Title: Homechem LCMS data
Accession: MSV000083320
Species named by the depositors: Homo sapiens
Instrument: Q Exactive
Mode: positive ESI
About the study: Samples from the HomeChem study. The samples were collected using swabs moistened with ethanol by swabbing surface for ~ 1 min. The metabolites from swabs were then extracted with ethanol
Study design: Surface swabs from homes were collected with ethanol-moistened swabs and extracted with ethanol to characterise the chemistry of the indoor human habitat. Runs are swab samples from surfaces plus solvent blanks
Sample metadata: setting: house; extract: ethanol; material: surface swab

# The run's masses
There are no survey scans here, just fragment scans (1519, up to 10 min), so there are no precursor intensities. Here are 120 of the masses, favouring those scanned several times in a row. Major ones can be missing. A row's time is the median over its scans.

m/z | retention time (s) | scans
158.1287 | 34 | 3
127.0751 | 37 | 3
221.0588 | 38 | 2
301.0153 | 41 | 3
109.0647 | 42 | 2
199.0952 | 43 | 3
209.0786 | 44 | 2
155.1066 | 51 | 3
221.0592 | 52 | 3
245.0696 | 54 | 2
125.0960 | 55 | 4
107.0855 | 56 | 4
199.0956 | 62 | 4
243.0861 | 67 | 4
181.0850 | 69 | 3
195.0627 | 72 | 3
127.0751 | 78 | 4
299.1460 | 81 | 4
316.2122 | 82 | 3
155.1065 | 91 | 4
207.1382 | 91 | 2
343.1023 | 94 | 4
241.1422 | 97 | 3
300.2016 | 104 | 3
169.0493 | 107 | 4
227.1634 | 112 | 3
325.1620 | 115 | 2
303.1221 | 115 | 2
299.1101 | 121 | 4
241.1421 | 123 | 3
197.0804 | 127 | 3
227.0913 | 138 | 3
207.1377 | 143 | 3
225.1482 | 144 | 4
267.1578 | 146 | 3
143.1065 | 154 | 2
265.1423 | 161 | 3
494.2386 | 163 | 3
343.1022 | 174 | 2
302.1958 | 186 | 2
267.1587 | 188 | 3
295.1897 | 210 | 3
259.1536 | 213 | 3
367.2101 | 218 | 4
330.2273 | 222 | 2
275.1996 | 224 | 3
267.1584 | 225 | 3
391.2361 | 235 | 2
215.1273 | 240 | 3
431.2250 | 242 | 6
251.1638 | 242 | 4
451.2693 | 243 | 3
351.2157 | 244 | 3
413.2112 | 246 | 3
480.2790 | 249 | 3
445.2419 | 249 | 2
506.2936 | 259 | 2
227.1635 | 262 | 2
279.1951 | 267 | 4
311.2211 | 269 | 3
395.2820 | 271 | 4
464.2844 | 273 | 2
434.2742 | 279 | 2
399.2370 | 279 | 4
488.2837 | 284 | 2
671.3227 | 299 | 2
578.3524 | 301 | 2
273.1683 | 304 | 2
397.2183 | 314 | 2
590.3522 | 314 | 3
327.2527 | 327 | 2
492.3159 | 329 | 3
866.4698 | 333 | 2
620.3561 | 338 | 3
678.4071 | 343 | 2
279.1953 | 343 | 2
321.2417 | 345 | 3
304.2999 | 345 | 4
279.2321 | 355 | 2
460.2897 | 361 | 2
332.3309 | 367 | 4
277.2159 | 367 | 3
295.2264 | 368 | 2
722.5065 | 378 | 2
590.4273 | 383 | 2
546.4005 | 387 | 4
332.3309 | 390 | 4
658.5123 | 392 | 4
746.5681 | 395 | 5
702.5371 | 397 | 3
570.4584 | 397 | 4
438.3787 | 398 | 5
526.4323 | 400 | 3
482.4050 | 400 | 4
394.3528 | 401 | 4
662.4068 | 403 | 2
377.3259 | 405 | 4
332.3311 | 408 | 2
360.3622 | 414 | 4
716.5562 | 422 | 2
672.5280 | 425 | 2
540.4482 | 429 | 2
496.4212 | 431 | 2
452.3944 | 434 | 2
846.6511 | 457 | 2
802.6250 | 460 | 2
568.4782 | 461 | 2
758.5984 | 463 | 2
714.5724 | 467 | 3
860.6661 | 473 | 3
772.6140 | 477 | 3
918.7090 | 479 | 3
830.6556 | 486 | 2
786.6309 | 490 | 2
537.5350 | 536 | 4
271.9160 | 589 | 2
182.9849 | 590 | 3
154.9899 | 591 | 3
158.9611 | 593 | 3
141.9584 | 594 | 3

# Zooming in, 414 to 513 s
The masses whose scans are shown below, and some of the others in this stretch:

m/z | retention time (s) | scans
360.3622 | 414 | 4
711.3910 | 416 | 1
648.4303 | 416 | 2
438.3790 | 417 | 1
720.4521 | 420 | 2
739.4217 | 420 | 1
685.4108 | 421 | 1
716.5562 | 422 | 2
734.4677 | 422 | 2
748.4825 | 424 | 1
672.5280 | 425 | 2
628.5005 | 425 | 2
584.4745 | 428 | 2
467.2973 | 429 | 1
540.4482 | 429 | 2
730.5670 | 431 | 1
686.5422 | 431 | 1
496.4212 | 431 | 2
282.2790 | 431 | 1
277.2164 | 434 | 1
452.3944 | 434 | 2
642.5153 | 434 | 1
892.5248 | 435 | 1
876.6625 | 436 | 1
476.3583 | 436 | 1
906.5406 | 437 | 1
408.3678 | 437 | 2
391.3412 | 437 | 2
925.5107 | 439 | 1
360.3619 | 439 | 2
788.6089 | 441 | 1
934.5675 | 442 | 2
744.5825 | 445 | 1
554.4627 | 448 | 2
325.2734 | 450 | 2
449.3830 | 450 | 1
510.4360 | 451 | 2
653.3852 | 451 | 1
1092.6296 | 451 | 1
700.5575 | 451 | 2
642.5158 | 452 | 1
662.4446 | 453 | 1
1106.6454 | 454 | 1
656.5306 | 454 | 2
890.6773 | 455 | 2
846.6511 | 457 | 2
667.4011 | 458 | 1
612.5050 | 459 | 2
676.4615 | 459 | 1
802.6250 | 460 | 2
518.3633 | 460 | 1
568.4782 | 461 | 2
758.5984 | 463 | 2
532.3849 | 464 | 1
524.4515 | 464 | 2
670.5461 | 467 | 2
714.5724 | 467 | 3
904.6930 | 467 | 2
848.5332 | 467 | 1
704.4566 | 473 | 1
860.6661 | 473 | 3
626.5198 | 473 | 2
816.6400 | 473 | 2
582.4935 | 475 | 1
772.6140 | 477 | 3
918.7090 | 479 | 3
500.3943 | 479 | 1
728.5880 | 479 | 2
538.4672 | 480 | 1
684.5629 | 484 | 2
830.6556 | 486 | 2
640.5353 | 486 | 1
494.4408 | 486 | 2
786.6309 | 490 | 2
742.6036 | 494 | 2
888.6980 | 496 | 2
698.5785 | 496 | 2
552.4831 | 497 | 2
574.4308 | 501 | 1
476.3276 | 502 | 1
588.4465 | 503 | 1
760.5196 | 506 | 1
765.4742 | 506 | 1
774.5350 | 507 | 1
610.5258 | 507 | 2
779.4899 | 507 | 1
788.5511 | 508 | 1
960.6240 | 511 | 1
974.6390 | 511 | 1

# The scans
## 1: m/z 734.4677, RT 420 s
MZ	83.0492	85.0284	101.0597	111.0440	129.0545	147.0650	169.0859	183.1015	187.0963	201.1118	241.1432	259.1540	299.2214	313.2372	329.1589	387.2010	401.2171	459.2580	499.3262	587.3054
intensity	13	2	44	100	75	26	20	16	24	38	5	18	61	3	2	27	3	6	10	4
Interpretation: Ion C37H68NO13+, likely [M+NH4]+ of C37H64O13; structure open. Confidence 0.97.
Annotated peaks:
- 83.0492 C5H7O+
- 101.0597 C5H9O2+
- 111.0440 C6H7O2+
- 129.0545 C6H9O3+
- 147.0650 C6H11O4+
- 169.0859 C9H13O3+
- 183.1015 C10H15O3+
- 187.0963 C9H15O4+
- 201.1118 C10H17O4+
- 241.1432 C13H21O4+
- 259.1540 C13H23O5+
- 299.2214 C17H31O4+
- 387.2010 C19H31O8+
- 459.2580 C23H39O9+
- 499.3262 C27H47O8+

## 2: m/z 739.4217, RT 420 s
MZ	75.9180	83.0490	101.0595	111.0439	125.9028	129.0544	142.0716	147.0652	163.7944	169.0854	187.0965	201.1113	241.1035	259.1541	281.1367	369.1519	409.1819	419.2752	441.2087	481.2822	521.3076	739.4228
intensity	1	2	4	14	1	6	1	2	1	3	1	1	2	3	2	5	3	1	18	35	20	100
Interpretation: Elutes with scan 1, and the two masses fit one molecule, C37H64O13, as [M+NH4]+ there and [M+Na]+ here. That would make the ion C37H64NaO13+.
Annotated peaks:
- 83.0490 C5H7O+
- 101.0595 C5H9O2+
- 111.0439 C6H7O2+
- 129.0544 C6H9O3+
- 147.0652 C6H11O4+
- 169.0854 C9H13O3+
- 187.0965 C9H15O4+
- 241.1035 C10H18NaO5+
- 259.1541 C13H23O5+
- 369.1519 C16H26NaO8+
- 409.1819 C19H30NaO8+
- 419.2752 C23H40NaO5+
- 441.2087 C20H34NaO9+
- 521.3076 C27H46NaO8+
- 739.4228 C37H64NaO13+ (precursor)

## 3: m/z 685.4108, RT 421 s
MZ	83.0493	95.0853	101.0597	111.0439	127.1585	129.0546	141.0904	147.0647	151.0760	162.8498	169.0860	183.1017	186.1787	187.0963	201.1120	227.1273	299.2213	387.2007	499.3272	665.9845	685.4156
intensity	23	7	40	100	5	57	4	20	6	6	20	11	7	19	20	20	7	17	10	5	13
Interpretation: Small ions: 169.0860 C9H13O3+, 129.0546 C6H9O3+, 111.0439 C6H7O2+, 101.0597 C5H9O2+, 95.0853 C7H11+, 83.0493 C5H7O+.

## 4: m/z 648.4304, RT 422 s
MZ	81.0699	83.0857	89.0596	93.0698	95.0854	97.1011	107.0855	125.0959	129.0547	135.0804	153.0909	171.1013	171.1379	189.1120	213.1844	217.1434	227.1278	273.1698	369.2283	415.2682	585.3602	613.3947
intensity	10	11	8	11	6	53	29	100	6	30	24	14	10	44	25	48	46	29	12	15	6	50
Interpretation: Ion C33H62NO11+, likely [M+NH4]+ of C33H58O11; structure open. Confidence 0.98.
Annotated peaks:
- 81.0699 C6H9+
- 83.0857 C6H11+
- 89.0596 C4H9O2+
- 93.0698 C7H9+
- 95.0854 C7H11+
- 97.1011 C7H13+
- 107.0855 C8H11+
- 129.0547 C6H9O3+
- 135.0804 C9H11O+
- 153.0909 C9H13O2+
- 171.1013 C9H15O3+
- 171.1379 C10H19O2+
- 189.1120 C9H17O4+
- 213.1844 C13H25O2+
- 217.1434 C11H21O4+
- 227.1278 C12H19O4+
- 273.1698 C14H25O5+
- 415.2682 C22H39O7+
- 613.3947 C33H57O10+

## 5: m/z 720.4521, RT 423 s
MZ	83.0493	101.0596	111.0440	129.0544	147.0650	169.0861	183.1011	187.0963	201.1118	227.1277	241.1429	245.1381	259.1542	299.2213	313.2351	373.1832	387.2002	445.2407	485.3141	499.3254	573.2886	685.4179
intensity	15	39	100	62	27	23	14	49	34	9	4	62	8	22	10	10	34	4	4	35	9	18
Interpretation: Ion C36H66NO13+, likely [M+NH4]+ of C36H62O13; structure open. Confidence 0.96.
Annotated peaks:
- 83.0493 C5H7O+
- 101.0596 C5H9O2+
- 111.0440 C6H7O2+
- 129.0544 C6H9O3+
- 147.0650 C6H11O4+
- 169.0861 C9H13O3+
- 183.1011 C10H15O3+
- 187.0963 C9H15O4+
- 201.1118 C10H17O4+
- 227.1277 C12H19O4+
- 241.1429 C13H21O4+
- 245.1381 C12H21O5+
- 259.1542 C13H23O5+
- 299.2213 C17H31O4+
- 387.2002 C19H31O8+
- 499.3254 C27H47O8+

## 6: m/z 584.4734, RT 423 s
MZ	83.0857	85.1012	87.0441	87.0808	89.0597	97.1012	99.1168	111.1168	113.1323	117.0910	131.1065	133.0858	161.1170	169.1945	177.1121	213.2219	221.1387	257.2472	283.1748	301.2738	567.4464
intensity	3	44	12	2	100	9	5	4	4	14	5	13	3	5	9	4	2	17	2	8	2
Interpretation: Tentatively CCCCCCCCOCCOCCOCCOCCOCCOCCOCCOCCOCCCCCC or a related isomer (C30H62O9, [M+NH4]+). Confidence 0.52. Likely class: Organooxygen compounds.
Annotated peaks:
- 85.1012 C6H13+
- 87.0441 C4H7O2+
- 89.0597 C4H9O2+
- 97.1012 C7H13+
- 99.1168 C7H15+
- 111.1168 C8H15+
- 117.0910 C6H13O2+
- 131.1065 C7H15O2+
- 133.0858 C6H13O3+
- 169.1945 C12H25+
- 177.1121 C8H17O4+
- 257.2472 C16H33O2+
- 301.2738 C18H37O3+

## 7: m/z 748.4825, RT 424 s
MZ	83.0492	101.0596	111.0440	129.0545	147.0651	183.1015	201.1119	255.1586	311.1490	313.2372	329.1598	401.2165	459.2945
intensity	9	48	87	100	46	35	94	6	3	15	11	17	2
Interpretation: Ion C38H70NO13+, likely [M+NH4]+ of C38H66O13; structure open. Confidence 0.81.
Annotated peaks:
- 83.0492 C5H7O+
- 101.0596 C5H9O2+
- 111.0440 C6H7O2+
- 129.0545 C6H9O3+
- 147.0651 C6H11O4+
- 183.1015 C10H15O3+
- 201.1119 C10H17O4+
- 255.1586 C14H23O4+
- 313.2372 C18H33O4+
- 329.1598 C16H25O7+
- 401.2165 C20H33O8+

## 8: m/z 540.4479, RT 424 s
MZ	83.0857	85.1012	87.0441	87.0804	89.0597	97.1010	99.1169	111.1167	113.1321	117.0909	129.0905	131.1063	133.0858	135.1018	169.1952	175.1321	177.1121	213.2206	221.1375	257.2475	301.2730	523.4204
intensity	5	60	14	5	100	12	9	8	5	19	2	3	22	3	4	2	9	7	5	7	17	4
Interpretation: Tentatively CCCCCCCCCCCCCCOCCOCCOCCOCCOCCOCCOCCO or a related isomer (C28H58O8, [M+NH4]+). Confidence 0.52.
Annotated peaks:
- 83.0857 C6H11+
- 85.1012 C6H13+
- 87.0441 C4H7O2+
- 87.0804 C5H11O+
- 97.1010 C7H13+
- 99.1169 C7H15+
- 111.1167 C8H15+
- 113.1321 C8H17+
- 117.0909 C6H13O2+
- 169.1952 C12H25+
- 213.2206 C14H29O+
- 257.2475 C16H33O2+
Candidates for C28H58O8 [M+NH4]+, with the chance of each:
- CCCCCCCCCCCCCCOCCOCCOCCOCCOCCOCCOCCO: 0.16
- CCCCCCCCCCCCOCC(C)OCC(C)OCCOCCOCCOCCOCCO: 0.06
- not listed: 0.78

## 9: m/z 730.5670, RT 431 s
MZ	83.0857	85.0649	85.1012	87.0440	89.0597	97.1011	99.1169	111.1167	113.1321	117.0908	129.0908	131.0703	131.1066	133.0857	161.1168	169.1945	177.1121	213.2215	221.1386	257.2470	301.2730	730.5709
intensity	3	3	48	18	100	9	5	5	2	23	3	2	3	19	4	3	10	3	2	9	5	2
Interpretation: Tentatively CCCCCCCCCCCCCCCOCCOCCOCCOCCOCCOCCOCCOCCOCCOCCOCCO or a related isomer (C37H76O12, [M+NH4]+). Confidence 0.52.
Annotated peaks:
- 85.1012 C6H13+
- 87.0440 C4H7O2+
- 89.0597 C4H9O2+
- 97.1011 C7H13+
- 99.1169 C7H15+
- 111.1167 C8H15+
- 117.0908 C6H13O2+
- 133.0857 C6H13O3+
- 161.1168 C8H17O3+
- 177.1121 C8H17O4+
- 257.2470 C16H33O2+
- 301.2730 C18H37O3+
- 730.5709 C37H80NO12+ (precursor)
Candidates for C37H76O12 [M+NH4]+, with the chance of each:
- CCCCCCCCCCCCCCCOCCOCCOCCOCCOCCOCCOCCOCCOCCOCCOCCO: 0.41
- not listed: 0.59

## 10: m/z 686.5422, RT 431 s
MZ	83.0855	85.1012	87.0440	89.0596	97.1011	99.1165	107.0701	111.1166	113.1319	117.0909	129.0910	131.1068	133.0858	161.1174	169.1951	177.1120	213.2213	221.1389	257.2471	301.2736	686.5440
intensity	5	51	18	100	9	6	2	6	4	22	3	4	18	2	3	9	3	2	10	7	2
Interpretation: Tentatively CCCCCCCCCCCCCCCOCCOCCOCCOCCOCCOCCOCCOCCOCCOCCO or a related isomer (C35H72O11, [M+NH4]+). Confidence 0.52.
Annotated peaks:
- 83.0855 C6H11+
- 85.1012 C6H13+
- 87.0440 C4H7O2+
- 89.0596 C4H9O2+
- 97.1011 C7H13+
- 99.1165 C7H15+
- 111.1166 C8H15+
- 117.0909 C6H13O2+
- 133.0858 C6H13O3+
- 177.1120 C8H17O4+
- 257.2471 C16H33O2+
- 301.2736 C18H37O3+
- 686.5440 C35H76NO11+ (precursor)

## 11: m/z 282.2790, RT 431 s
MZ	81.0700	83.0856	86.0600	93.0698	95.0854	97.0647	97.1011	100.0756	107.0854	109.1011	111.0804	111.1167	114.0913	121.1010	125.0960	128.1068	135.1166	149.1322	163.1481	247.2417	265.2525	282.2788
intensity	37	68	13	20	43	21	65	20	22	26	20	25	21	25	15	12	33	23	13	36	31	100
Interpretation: A weak lead: FA 18:1 amide, C18H35NO, [M+H]+. Confidence 0.52.
Annotated peaks:
- 81.0700 C6H9+
- 83.0856 C6H11+
- 86.0600 C4H8NO+
- 93.0698 C7H9+
- 95.0854 C7H11+
- 97.0647 C6H9O+
- 97.1011 C7H13+
- 100.0756 C5H10NO+
- 107.0854 C8H11+
- 109.1011 C8H13+
- 111.0804 C7H11O+
- 111.1167 C8H15+
- 114.0913 C6H12NO+
- 121.1010 C9H13+
- 128.1068 C7H14NO+
- 135.1166 C10H15+
- 149.1322 C11H17+
- 247.2417 C18H31+
- 265.2525 C18H33O+
- 282.2788 C18H36NO+ (precursor)

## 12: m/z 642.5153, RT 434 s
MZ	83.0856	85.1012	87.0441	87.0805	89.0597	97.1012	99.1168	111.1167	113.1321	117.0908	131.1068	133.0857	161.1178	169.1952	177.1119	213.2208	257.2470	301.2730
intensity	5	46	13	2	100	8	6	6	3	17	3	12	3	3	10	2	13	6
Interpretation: Ion C33H72NO10+, likely [M+NH4]+ of C33H68O10; structure open. Confidence 1.00.
Annotated peaks:
- 83.0856 C6H11+
- 85.1012 C6H13+
- 87.0441 C4H7O2+
- 89.0597 C4H9O2+
- 97.1012 C7H13+
- 99.1168 C7H15+
- 111.1167 C8H15+
- 117.0908 C6H13O2+
- 133.0857 C6H13O3+
- 177.1119 C8H17O4+
- 257.2470 C16H33O2+
- 301.2730 C18H37O3+
Candidates for C33H68O10 [M+NH4]+, with the chance of each:
- CCCCCCCCCCCCOCCOCCOCCOCCOCCOCCOCCOCCOCCOC(C)C: 0.17
- not listed: 0.83

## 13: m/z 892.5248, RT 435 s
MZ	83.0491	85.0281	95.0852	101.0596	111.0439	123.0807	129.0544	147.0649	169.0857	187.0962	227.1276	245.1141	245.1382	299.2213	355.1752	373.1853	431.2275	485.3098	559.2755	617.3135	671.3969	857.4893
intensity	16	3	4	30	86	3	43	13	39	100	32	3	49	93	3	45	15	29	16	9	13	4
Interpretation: Ion C44H78NO17+, likely [M+NH4]+ of C44H74O17; structure open. Confidence 0.86.
Annotated peaks:
- 83.0491 C5H7O+
- 95.0852 C7H11+
- 101.0596 C5H9O2+
- 111.0439 C6H7O2+
- 129.0544 C6H9O3+
- 147.0649 C6H11O4+
- 169.0857 C9H13O3+
- 187.0962 C9H15O4+
- 227.1276 C12H19O4+
- 245.1382 C12H21O5+
- 299.2213 C17H31O4+
- 373.1853 C18H29O8+
- 431.2275 C21H35O9+
- 485.3098 C26H45O8+
- 559.2755 C27H43O12+
- 857.4893 C44H73O16+

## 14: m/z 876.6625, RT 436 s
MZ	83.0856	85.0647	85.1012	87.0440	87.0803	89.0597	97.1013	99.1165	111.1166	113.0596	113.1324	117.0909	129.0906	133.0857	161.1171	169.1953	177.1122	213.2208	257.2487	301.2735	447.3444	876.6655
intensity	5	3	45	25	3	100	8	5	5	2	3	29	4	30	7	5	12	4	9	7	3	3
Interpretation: Tentatively CCCCCCCCCCCCCCCCOCCOCCOCCOCCOCCOCCOCCOCCOCCOCCOCCOCCOCCOCCO or a related isomer (C44H90O15, [M+NH4]+). Confidence 0.52.
Annotated peaks:
- 83.0856 C6H11+
- 85.1012 C6H13+
- 87.0440 C4H7O2+
- 89.0597 C4H9O2+
- 97.1013 C7H13+
- 99.1165 C7H15+
- 111.1166 C8H15+
- 117.0909 C6H13O2+
- 129.0906 C7H13O2+
- 133.0857 C6H13O3+
- 161.1171 C8H17O3+
- 169.1953 C12H25+
- 177.1122 C8H17O4+
- 301.2735 C18H37O3+
- 876.6655 C44H94NO15+ (precursor)
Candidates for C44H90O15 [M+NH4]+, with the chance of each:
- CCCCCCCCCCCCCCCCOCCOCCOCCOCCOCCOCCOCCOCCOCCOCCOCCOCCOCCOCCO: 0.43
- not listed: 0.57

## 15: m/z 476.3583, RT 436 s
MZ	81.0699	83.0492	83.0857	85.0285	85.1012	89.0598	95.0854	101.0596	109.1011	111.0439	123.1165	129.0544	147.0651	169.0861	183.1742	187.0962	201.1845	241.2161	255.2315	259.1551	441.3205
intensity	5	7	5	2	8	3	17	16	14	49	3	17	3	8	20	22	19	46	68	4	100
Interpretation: Tentative composition C25H50NO7+.
Annotated peaks:
- 81.0699 C6H9+
- 83.0492 C5H7O+
- 83.0857 C6H11+
- 85.1012 C6H13+
- 95.0854 C7H11+
- 101.0596 C5H9O2+
- 109.1011 C8H13+
- 111.0439 C6H7O2+
- 129.0544 C6H9O3+
- 169.0861 C9H13O3+
- 183.1742 C12H23O+
- 187.0962 C9H15O4+
- 201.1845 C12H25O2+
- 241.2161 C15H29O2+
- 255.2315 C16H31O2+
- 441.3205 C25H45O6+

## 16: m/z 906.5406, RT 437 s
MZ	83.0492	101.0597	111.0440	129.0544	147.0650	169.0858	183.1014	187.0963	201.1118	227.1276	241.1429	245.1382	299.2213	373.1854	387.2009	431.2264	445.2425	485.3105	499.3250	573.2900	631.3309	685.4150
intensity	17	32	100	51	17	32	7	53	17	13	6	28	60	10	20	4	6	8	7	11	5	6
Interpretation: Tentative composition C45H80NO17+. Confidence 0.64.
Annotated peaks:
- 83.0492 C5H7O+
- 101.0597 C5H9O2+
- 111.0440 C6H7O2+
- 129.0544 C6H9O3+
- 147.0650 C6H11O4+
- 169.0858 C9H13O3+
- 183.1014 C10H15O3+
- 187.0963 C9H15O4+
- 201.1118 C10H17O4+
- 227.1276 C12H19O4+
- 241.1429 C13H21O4+
- 245.1382 C12H21O5+
- 299.2213 C17H31O4+
- 373.1854 C18H29O8+
- 387.2009 C19H31O8+
- 445.2425 C22H37O9+
- 485.3105 C26H45O8+
- 499.3250 C27H47O8+
- 573.2900 C28H45O12+
- 631.3309 C31H51O13+
- 685.4150 C36H61O12+

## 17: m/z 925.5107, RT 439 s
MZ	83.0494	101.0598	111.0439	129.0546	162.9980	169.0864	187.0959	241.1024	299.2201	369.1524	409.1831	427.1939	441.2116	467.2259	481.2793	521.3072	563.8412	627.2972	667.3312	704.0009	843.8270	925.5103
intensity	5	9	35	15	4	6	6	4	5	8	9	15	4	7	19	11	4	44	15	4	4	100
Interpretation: Small ions: 129.0546 C6H9O3+, 111.0439 C6H7O2+, 101.0598 C5H9O2+, 83.0494 C5H7O+.

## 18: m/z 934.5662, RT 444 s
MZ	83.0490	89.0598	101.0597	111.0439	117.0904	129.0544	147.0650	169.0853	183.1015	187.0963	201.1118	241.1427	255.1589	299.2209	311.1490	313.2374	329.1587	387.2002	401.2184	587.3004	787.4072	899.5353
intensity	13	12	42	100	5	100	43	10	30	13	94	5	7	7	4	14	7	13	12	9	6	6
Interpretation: Small ions: 147.0650 C6H11O4+, 129.0544 C6H9O3+, 111.0439 C6H7O2+, 101.0597 C5H9O2+, 89.0598 C4H9O2+, 83.0490 C5H7O+.

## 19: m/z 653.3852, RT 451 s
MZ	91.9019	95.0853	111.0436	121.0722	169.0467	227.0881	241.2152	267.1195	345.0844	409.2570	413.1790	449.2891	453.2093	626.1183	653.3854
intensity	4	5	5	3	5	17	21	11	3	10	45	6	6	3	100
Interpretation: Ion C33H58NaO11+, likely [M+Na]+ of C33H58O11; structure open. Confidence 0.88.
Annotated peaks:
- 95.0853 C7H11+
- 111.0436 C6H7O2+
- 169.0467 C6H10NaO4+
- 227.0881 C9H16NaO5+
- 241.2152 C15H29O2+
- 267.1195 C12H20NaO5+
- 409.2570 C23H37O6+
- 449.2891 C26H41O6+
- 453.2093 C21H34NaO9+
- 653.3854 C33H58NaO11+ (precursor)

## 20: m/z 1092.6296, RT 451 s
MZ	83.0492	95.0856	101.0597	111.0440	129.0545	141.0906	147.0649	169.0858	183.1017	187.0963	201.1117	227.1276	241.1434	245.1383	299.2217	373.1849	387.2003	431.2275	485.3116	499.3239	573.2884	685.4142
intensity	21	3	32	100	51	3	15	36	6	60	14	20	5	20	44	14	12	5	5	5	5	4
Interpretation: Tentative composition C54H94NO21+. Confidence 0.60.
Annotated peaks:
- 83.0492 C5H7O+
- 101.0597 C5H9O2+
- 111.0440 C6H7O2+
- 129.0545 C6H9O3+
- 147.0649 C6H11O4+
- 169.0858 C9H13O3+
- 183.1017 C10H15O3+
- 187.0963 C9H15O4+
- 201.1117 C10H17O4+
- 227.1276 C12H19O4+
- 241.1434 C13H21O4+
- 245.1383 C12H21O5+
- 299.2217 C17H31O4+
- 373.1849 C18H29O8+
- 387.2003 C19H31O8+
- 431.2275 C21H35O9+
- 485.3116 C26H45O8+
Candidates for C54H90O21 [M+NH4]+, with the chance of each:
- CC(CCC(OC1OC(C)C(O)C(O)C1OC1OC(CO)C(O)C(O)C1O)C(C)(C)O)C1CCC2(C)C3CC=C4C(CCC(OC5OC(CO)C(C6OC(CO)C(O)C(O)C6O)C(O)C5O)C4(C)C)C3(C)C=CC12C: 0.08
- CC1OC(OC2C(OC3C(OC4CCC5(C)C(CCC6(C)C5CC=C5C7CC(C)(C)C(OC8OC(C)C(O)C(O)C8O)C(O)C7(C)CCC56C)C4(C)CO)OC(C)C(O)C3O)OC(CO)C(O)C2O)C(O)C(O)C1O: 0.03
- CC(=CCC(O)C(C)C1CCC2(C)C3CCC4C(C)(C)C(OC5OC(C)C(OC6OC(CO)C(O)C(O)C6O)C(O)C5O)CCC45CC35CCC12C)COC1OC(COC2OC(C)C(O)C(O)C2O)C(O)C(O)C1O: 0.03
- not listed: 0.86

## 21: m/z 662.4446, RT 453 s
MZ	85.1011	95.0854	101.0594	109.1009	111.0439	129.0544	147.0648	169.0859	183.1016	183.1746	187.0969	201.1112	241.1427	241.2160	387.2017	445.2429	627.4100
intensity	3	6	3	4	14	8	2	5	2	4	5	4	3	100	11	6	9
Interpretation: Formula candidates: C34H64NO11+, score 0.24. Small ions: 169.0859 C9H13O3+, 129.0544 C6H9O3+, 111.0439 C6H7O2+, 95.0854 C7H11+.

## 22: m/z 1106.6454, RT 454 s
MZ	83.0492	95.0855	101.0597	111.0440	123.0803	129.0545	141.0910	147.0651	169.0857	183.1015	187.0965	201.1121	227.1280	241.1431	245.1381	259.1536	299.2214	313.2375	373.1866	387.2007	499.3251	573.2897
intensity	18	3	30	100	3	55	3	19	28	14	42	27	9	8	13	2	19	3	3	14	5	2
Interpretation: Small ions: 147.0651 C6H11O4+, 129.0545 C6H9O3+, 111.0440 C6H7O2+, 101.0597 C5H9O2+, 83.0492 C5H7O+.

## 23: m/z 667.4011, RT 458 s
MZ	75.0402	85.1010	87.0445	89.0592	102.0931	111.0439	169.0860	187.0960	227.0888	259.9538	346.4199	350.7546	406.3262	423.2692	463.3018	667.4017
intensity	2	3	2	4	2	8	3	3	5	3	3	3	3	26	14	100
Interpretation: Small ions: 169.0860 C9H13O3+, 111.0439 C6H7O2+, 89.0592 C4H9O2+, 85.1010 C6H13+.

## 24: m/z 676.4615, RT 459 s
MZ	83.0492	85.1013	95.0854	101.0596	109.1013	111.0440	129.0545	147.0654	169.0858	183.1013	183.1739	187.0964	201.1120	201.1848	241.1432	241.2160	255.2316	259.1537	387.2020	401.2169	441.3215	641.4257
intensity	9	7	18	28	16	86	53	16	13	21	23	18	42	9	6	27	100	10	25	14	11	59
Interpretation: Tentative composition C35H66NO11+. Confidence 0.60.
Annotated peaks:
- 83.0492 C5H7O+
- 85.1013 C6H13+
- 95.0854 C7H11+
- 101.0596 C5H9O2+
- 109.1013 C8H13+
- 111.0440 C6H7O2+
- 129.0545 C6H9O3+
- 147.0654 C6H11O4+
- 169.0858 C9H13O3+
- 183.1013 C10H15O3+
- 183.1739 C12H23O+
- 187.0964 C9H15O4+
- 201.1120 C10H17O4+
- 201.1848 C12H25O2+
- 241.1432 C13H21O4+
- 241.2160 C15H29O2+
- 255.2316 C16H31O2+
- 259.1537 C13H23O5+
- 387.2020 C19H31O8+
- 401.2169 C20H33O8+
- 441.3215 C25H45O6+
- 641.4257 C35H61O10+

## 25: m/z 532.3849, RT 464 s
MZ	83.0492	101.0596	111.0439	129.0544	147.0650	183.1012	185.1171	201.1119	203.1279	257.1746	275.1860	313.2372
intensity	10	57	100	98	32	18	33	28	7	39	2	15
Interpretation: Formula candidates: C28H54NO8+, score 0.24. Small ions: 147.0650 C6H11O4+, 129.0544 C6H9O3+, 111.0439 C6H7O2+, 101.0596 C5H9O2+, 83.0492 C5H7O+.

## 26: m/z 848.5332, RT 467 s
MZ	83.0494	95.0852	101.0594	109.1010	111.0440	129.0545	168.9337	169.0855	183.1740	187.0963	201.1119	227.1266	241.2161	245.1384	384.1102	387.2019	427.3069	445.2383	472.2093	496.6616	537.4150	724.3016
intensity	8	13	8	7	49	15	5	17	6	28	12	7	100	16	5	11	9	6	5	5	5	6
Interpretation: Small ions: 129.0545 C6H9O3+, 111.0440 C6H7O2+, 109.1010 C8H13+, 101.0594 C5H9O2+, 95.0852 C7H11+, 83.0494 C5H7O+.

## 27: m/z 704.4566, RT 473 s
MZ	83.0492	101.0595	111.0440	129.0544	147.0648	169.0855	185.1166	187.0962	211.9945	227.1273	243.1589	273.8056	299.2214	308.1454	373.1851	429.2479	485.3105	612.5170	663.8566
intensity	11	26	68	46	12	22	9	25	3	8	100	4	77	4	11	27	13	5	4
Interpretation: Tentative composition C36H66NO12+. Confidence 0.67.
Annotated peaks:
- 83.0492 C5H7O+
- 101.0595 C5H9O2+
- 111.0440 C6H7O2+
- 129.0544 C6H9O3+
- 147.0648 C6H11O4+
- 169.0855 C9H13O3+
- 185.1166 C10H17O3+
- 187.0962 C9H15O4+
- 227.1273 C12H19O4+
- 243.1589 C13H23O4+
- 299.2214 C17H31O4+
- 373.1851 C18H29O8+
- 429.2479 C22H37O8+
- 485.3105 C26H45O8+

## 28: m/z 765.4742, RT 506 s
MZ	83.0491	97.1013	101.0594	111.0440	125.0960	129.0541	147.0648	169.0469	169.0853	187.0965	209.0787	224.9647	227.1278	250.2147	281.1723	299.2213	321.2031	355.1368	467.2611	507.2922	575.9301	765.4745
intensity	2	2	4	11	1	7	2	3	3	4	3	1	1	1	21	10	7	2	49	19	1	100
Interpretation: Ion C40H70NaO12+, likely [M+Na]+ of C40H70O12; structure open. Confidence 0.88.
Annotated peaks:
- 101.0594 C5H9O2+
- 111.0440 C6H7O2+
- 129.0541 C6H9O3+
- 147.0648 C6H11O4+
- 169.0469 C6H10NaO4+
- 169.0853 C9H13O3+
- 187.0965 C9H15O4+
- 209.0787 C9H14NaO4+
- 281.1723 C14H26NaO4+
- 299.2213 C17H31O4+
- 321.2031 C17H30NaO4+
- 467.2611 C23H40NaO8+
- 507.2922 C26H44NaO8+
- 765.4745 C40H70NaO12+ (precursor)

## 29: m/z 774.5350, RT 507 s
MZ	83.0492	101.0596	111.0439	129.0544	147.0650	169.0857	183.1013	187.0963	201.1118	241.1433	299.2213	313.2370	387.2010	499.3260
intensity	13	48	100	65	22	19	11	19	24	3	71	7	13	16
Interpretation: Tentative composition C41H76NO12+. Confidence 0.63.
Annotated peaks:
- 83.0492 C5H7O+
- 101.0596 C5H9O2+
- 111.0439 C6H7O2+
- 129.0544 C6H9O3+
- 147.0650 C6H11O4+
- 169.0857 C9H13O3+
- 183.1013 C10H15O3+
- 187.0963 C9H15O4+
- 201.1118 C10H17O4+
- 299.2213 C17H31O4+
- 313.2370 C18H33O4+
- 387.2010 C19H31O8+
- 499.3260 C27H47O8+

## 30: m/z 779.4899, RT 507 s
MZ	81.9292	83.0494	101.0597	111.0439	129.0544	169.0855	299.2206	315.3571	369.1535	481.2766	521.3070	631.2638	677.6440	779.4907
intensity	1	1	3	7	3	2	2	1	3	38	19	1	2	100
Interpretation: Small ions: 129.0544 C6H9O3+, 111.0439 C6H7O2+, 101.0597 C5H9O2+.

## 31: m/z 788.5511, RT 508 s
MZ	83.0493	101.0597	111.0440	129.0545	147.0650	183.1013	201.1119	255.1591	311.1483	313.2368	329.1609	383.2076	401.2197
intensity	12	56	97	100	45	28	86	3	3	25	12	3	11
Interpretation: Ion C42H78NO12+, likely [M+NH4]+ of C42H74O12; structure open. Confidence 0.74.
Annotated peaks:
- 83.0493 C5H7O+
- 101.0597 C5H9O2+
- 111.0440 C6H7O2+
- 129.0545 C6H9O3+
- 147.0650 C6H11O4+
- 183.1013 C10H15O3+
- 201.1119 C10H17O4+
- 313.2368 C18H33O4+
- 329.1609 C19H23NO4+•
- 401.2197 C23H31NO5+•

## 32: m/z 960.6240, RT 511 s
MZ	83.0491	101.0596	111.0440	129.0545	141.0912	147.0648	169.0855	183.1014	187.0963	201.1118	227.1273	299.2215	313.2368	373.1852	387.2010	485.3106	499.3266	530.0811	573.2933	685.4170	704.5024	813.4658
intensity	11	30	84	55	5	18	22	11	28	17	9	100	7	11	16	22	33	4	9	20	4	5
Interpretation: Small ions: 147.0648 C6H11O4+, 129.0545 C6H9O3+, 111.0440 C6H7O2+, 101.0596 C5H9O2+, 83.0491 C5H7O+.

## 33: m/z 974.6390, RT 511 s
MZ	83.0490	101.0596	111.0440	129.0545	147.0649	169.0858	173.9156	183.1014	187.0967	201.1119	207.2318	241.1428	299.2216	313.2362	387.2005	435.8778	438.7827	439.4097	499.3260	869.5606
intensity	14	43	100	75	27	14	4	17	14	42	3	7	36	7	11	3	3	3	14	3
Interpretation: Small ions: 169.0858 C9H13O3+, 147.0649 C6H11O4+, 129.0545 C6H9O3+, 111.0440 C6H7O2+, 101.0596 C5H9O2+, 83.0490 C5H7O+.

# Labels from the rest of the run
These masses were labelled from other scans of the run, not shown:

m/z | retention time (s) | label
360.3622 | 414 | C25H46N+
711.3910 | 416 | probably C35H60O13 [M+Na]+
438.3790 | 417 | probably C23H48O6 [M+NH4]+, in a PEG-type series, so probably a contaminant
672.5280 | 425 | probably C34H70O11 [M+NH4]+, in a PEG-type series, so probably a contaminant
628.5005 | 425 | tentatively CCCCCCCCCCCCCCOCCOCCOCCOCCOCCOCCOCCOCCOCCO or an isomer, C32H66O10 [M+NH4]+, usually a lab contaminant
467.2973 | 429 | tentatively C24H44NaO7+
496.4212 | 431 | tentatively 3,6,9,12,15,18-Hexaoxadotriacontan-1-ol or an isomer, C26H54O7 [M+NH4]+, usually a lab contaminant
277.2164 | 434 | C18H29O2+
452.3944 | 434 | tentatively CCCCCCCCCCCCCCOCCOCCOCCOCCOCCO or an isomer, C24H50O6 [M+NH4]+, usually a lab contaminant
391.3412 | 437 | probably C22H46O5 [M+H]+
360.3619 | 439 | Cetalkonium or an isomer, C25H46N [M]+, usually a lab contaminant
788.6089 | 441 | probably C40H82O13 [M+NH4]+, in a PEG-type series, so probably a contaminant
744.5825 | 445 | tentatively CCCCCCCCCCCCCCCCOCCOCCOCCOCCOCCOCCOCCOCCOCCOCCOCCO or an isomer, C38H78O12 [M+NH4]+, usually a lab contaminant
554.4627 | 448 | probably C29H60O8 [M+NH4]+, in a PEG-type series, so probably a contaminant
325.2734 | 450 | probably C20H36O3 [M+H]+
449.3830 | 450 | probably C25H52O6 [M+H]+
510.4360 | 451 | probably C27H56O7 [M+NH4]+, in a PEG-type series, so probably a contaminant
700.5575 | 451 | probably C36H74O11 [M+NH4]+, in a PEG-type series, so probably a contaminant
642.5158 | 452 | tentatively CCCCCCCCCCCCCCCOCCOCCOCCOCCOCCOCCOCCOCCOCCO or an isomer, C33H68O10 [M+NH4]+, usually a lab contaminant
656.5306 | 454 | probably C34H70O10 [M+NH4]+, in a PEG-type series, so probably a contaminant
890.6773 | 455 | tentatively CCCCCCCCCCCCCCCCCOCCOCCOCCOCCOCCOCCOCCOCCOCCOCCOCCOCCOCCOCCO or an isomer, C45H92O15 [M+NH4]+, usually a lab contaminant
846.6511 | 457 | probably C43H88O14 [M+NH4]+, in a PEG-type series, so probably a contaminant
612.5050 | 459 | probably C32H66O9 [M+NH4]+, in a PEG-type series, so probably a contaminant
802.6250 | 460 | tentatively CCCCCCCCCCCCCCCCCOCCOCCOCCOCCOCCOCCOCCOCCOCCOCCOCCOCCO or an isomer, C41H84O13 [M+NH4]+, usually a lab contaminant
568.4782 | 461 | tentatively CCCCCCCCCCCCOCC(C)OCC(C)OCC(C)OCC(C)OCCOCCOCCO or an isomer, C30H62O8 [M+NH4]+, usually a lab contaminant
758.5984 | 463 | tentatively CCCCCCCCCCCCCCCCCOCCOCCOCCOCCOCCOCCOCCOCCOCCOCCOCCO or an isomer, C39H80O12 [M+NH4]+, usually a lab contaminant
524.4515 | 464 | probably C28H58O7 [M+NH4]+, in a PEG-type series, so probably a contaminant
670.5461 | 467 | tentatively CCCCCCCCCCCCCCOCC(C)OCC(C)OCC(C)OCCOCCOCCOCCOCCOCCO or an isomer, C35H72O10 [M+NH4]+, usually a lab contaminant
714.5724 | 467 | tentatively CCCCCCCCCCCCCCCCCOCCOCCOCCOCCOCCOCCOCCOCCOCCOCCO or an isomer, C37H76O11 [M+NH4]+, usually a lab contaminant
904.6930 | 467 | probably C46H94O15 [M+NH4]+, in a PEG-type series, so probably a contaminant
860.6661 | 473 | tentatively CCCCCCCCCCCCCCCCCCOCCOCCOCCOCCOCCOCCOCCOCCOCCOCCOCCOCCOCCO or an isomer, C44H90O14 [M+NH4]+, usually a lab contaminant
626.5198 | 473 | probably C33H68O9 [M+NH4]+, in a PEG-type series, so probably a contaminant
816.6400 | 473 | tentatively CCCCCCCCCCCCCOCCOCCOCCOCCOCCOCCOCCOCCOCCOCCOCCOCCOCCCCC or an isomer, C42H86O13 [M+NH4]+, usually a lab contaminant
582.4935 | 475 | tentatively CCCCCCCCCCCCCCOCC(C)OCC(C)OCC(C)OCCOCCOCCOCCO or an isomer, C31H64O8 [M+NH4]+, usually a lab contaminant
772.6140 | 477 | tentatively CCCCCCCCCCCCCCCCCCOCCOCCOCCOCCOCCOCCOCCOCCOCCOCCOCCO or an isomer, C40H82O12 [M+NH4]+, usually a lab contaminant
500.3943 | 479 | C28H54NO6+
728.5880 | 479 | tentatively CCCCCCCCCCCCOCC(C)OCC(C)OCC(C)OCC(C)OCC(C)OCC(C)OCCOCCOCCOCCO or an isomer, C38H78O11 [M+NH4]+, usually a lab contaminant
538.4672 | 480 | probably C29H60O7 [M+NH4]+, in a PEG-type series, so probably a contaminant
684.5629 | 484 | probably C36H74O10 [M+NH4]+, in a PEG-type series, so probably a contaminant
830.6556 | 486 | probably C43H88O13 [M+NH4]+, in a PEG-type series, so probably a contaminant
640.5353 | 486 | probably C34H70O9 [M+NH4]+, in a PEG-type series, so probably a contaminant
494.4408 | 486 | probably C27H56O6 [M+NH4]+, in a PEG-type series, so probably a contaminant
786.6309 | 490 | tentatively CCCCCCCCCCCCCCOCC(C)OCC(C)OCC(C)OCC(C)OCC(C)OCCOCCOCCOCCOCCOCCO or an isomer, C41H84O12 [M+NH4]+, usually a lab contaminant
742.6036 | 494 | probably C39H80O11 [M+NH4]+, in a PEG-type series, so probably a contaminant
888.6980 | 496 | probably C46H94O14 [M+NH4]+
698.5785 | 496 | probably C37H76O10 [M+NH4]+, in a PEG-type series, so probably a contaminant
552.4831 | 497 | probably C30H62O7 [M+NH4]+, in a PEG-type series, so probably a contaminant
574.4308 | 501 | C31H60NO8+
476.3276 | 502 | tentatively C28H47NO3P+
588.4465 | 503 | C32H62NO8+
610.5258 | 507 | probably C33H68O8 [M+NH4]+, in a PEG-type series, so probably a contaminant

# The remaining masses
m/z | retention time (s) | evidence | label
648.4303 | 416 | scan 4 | probably C33H58O11 [M+NH4]+
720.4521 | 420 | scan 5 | probably C36H62O13 [M+NH4]+
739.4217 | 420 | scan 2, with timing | probably [M+Na]+ of the molecule that gives 734.4677 (C37H64O13)
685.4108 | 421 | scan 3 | unassigned
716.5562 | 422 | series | probably a PEG-type polymer or detergent, in a series 44.026 Da apart in neutral mass
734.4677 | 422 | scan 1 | probably C37H64O13 [M+NH4]+
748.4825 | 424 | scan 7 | probably C38H66O13 [M+NH4]+
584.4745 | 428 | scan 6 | tentatively CCCCCCCCOCCOCCOCCOCCOCCOCCOCCOCCOCCCCCC or an isomer, C30H62O9 [M+NH4]+, usually a lab contaminant
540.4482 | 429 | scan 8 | tentatively CCCCCCCCCCCCCCOCCOCCOCCOCCOCCOCCOCCO or an isomer, C28H58O8 [M+NH4]+, usually a lab contaminant
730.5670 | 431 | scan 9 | tentatively CCCCCCCCCCCCCCCOCCOCCOCCOCCOCCOCCOCCOCCOCCOCCOCCO or an isomer, C37H76O12 [M+NH4]+, usually a lab contaminant
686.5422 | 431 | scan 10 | tentatively CCCCCCCCCCCCCCCOCCOCCOCCOCCOCCOCCOCCOCCOCCOCCO or an isomer, C35H72O11 [M+NH4]+, usually a lab contaminant
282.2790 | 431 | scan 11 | tentatively FA 18:1 amide, C18H35NO [M+H]+, usually a lab contaminant
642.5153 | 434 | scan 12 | probably C33H68O10 [M+NH4]+, in a PEG-type series, so probably a contaminant
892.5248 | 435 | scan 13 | probably C44H74O17 [M+NH4]+
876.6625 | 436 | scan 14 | tentatively CCCCCCCCCCCCCCCCOCCOCCOCCOCCOCCOCCOCCOCCOCCOCCOCCOCCOCCOCCO or an isomer, C44H90O15 [M+NH4]+, usually a lab contaminant
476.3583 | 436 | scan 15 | tentatively C25H50NO7+
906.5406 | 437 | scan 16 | tentatively C45H80NO17+
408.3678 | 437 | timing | probably [M+NH4]+ of the molecule that gives 391.3412 (C22H46O5)
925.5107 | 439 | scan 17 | unassigned
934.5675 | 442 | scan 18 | unassigned
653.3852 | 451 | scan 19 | probably C33H58O11 [M+Na]+
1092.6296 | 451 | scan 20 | tentatively C54H94NO21+
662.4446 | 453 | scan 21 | unassigned
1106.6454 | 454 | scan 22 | unassigned
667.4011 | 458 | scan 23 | unassigned
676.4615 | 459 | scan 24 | tentatively C35H66NO11+
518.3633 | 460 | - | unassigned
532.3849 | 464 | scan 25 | unassigned
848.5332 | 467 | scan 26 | unassigned
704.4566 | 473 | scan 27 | tentatively C36H66NO12+
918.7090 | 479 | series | probably a PEG-type polymer or detergent, in a series 44.026 Da apart in neutral mass
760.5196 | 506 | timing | probably [M+NH4]+ of the molecule that gives 765.4742 (C40H70O12)
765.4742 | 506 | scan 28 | probably C40H70O12 [M+Na]+
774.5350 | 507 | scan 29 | tentatively C41H76NO12+
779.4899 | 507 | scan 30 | unassigned
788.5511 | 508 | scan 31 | probably C42H74O12 [M+NH4]+
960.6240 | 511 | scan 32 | unassigned
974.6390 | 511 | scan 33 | unassigned

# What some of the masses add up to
- At 422 s, 2 masses probably come from one molecule, C37H64O13: 734.4677 [M+NH4]+ and 739.4217 [M+Na]+.
- At 437 s, 2 masses probably come from one molecule, C22H46O5: 391.3412 [M+H]+ and 408.3678 [M+NH4]+.
- At 506 s, 2 masses probably come from one molecule, C40H70O12: 765.4742 [M+Na]+ and 760.5196 [M+NH4]+.